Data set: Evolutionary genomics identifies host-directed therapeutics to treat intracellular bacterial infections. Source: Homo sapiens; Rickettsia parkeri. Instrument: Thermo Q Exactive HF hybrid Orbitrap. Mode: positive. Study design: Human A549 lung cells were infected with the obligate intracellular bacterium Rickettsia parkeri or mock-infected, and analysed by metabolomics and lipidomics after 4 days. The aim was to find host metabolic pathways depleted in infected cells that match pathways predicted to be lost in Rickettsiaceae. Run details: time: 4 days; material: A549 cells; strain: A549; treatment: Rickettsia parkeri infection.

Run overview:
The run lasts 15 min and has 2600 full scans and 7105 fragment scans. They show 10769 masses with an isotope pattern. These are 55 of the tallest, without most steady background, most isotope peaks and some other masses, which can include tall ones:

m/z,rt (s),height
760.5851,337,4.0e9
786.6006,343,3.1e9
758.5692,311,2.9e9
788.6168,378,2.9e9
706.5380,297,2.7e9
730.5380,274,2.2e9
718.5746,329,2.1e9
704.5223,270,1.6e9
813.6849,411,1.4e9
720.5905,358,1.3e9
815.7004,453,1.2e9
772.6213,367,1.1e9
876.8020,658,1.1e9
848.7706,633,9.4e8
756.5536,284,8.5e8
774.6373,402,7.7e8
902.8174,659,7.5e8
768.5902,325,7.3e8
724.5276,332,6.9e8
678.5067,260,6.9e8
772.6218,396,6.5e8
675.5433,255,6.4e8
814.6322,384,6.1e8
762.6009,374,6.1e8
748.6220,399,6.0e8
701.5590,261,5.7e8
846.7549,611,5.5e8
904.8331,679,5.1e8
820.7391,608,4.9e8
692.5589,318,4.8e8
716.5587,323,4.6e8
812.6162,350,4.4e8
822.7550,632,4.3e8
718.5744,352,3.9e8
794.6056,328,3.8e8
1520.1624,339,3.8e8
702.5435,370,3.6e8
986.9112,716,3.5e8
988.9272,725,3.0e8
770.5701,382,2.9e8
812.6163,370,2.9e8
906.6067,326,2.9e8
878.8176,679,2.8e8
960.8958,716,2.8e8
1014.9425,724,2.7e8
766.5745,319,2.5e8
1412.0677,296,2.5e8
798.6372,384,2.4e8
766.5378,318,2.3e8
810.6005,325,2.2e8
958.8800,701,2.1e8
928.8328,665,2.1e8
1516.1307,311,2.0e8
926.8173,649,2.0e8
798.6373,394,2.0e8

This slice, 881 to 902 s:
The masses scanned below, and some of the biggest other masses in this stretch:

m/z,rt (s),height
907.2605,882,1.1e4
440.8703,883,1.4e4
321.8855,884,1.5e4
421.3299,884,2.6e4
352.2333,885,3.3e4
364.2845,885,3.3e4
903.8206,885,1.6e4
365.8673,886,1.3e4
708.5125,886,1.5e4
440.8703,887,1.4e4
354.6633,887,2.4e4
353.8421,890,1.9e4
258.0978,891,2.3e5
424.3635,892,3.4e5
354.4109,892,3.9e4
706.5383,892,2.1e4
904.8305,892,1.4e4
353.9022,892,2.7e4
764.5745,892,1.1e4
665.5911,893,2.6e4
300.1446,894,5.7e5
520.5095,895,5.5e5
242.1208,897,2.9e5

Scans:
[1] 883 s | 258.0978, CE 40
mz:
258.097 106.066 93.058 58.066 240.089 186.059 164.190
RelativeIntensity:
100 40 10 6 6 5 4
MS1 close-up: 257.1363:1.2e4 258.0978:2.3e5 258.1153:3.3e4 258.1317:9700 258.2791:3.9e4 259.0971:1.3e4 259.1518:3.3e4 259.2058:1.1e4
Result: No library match. Formula candidates: C11H16NO6+ 0.74. The first would be C11H15NO6 as [M+H]+. Mass differences fit H2O to 240.089. By mass alone: 106.066 C7H8N+.

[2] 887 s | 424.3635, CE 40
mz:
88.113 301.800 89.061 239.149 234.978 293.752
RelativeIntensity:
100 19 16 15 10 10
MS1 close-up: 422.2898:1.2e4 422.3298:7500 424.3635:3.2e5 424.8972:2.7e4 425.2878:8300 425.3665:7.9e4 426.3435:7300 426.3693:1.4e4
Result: Tentative composition C22H50NO6+. Confidence 0.85. Likely class: Organooxygen compounds. This scan alone may not settle the call.

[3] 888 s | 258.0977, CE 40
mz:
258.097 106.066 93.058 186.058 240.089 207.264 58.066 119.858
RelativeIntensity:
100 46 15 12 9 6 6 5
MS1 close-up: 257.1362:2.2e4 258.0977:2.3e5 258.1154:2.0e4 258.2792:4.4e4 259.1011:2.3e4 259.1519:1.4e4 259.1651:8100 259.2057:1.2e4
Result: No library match. Formula candidates: C11H16NO6+ 0.83. The first would be C11H15NO6 as [M+H]+. Mass differences fit H2O to 240.089. By mass alone: 106.066 C7H8N+.

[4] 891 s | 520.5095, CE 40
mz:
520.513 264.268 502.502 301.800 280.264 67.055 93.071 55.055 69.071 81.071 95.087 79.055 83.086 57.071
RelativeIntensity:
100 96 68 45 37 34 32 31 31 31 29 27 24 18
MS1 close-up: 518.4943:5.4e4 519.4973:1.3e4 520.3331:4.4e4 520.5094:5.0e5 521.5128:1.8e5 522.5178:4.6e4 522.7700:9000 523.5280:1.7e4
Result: Composition C34H66NO2+; not identified further. Confidence 0.99.

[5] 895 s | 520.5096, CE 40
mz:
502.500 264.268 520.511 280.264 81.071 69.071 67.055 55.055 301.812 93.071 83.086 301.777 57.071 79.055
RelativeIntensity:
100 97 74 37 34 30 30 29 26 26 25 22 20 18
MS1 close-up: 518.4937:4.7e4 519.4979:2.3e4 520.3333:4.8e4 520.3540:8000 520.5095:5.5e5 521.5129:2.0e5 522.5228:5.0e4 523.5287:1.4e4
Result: Tentatively the lipid Cer 34:1;O2 (C34H67NO3, [M+H-H2O]+). Confidence 0.64.

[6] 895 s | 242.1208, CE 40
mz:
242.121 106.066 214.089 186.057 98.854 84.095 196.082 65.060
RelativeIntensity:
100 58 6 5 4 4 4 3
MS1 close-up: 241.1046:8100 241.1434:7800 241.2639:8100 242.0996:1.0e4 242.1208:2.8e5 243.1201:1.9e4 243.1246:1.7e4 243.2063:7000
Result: Tentative composition C12H20NO2S+. This scan alone may not settle the call. Confidence 0.85.

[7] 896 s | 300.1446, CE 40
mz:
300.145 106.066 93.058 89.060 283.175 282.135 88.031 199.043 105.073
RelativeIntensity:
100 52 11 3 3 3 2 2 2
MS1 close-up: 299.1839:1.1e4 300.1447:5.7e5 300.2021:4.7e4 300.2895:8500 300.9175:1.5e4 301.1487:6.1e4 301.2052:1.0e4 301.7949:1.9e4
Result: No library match. Formula candidates: C14H22NO6+ 0.88. The first would be C14H21NO6 as [M+H]+. By mass alone: 106.066 C7H8N+, 89.060 C4H9O2+.

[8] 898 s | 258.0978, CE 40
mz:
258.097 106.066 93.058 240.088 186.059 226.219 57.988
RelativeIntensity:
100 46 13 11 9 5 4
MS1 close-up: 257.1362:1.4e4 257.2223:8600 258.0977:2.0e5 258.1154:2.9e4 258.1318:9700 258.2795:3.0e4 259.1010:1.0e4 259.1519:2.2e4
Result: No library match. Formula candidates: C11H16NO6+ 0.83. The first would be C11H15NO6 as [M+H]+. Mass differences fit H2O to 240.088. By mass alone: 106.066 C7H8N+.

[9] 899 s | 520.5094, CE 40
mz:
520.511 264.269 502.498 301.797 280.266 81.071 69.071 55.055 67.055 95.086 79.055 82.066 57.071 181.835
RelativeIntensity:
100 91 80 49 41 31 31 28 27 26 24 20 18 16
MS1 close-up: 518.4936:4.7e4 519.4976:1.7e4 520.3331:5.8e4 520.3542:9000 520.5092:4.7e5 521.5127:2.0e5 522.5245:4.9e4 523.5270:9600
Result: Composition C34H66NO2+; not identified further.

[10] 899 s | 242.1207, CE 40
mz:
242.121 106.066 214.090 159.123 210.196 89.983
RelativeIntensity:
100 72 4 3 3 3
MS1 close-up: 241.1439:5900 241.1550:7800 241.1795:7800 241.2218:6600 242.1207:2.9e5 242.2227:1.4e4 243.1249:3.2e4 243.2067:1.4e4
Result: Likely formula C12H19NO2S ([M+H]+, ion C12H20NO2S+). Confidence 0.70. Likely class: Benzene and substituted derivatives.

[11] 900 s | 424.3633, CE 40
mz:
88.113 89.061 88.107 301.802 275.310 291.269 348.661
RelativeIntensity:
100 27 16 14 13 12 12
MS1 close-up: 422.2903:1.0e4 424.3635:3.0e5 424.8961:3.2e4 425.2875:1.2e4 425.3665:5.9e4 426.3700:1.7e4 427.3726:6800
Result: Composition C22H50NO6+; not identified further. Confidence 0.97. Likely class: Organooxygen compounds. This scan alone may not settle the call.

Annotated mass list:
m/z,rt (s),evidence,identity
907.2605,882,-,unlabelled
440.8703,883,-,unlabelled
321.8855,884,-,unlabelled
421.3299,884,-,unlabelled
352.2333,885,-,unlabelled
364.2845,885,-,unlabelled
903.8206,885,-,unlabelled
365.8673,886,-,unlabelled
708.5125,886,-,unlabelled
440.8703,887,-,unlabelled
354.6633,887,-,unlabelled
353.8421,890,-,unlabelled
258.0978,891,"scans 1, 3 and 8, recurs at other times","unlabelled (perhaps background, or a peak's tail)"
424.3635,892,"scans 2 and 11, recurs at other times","tentatively C22H50NO6+ (perhaps background, or a peak's tail)"
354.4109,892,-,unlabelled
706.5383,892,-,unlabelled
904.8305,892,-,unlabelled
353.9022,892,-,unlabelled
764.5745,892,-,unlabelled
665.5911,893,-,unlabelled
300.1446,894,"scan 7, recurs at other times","unlabelled (perhaps background, or a peak's tail)"
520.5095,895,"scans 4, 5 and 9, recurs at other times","tentatively Cer 34:1;O2, C34H67NO3 [M+H-H2O]+ (perhaps background, or a peak's tail)"
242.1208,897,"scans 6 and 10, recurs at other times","probably C12H19NO2S [M+H]+ (perhaps background, or a peak's tail)"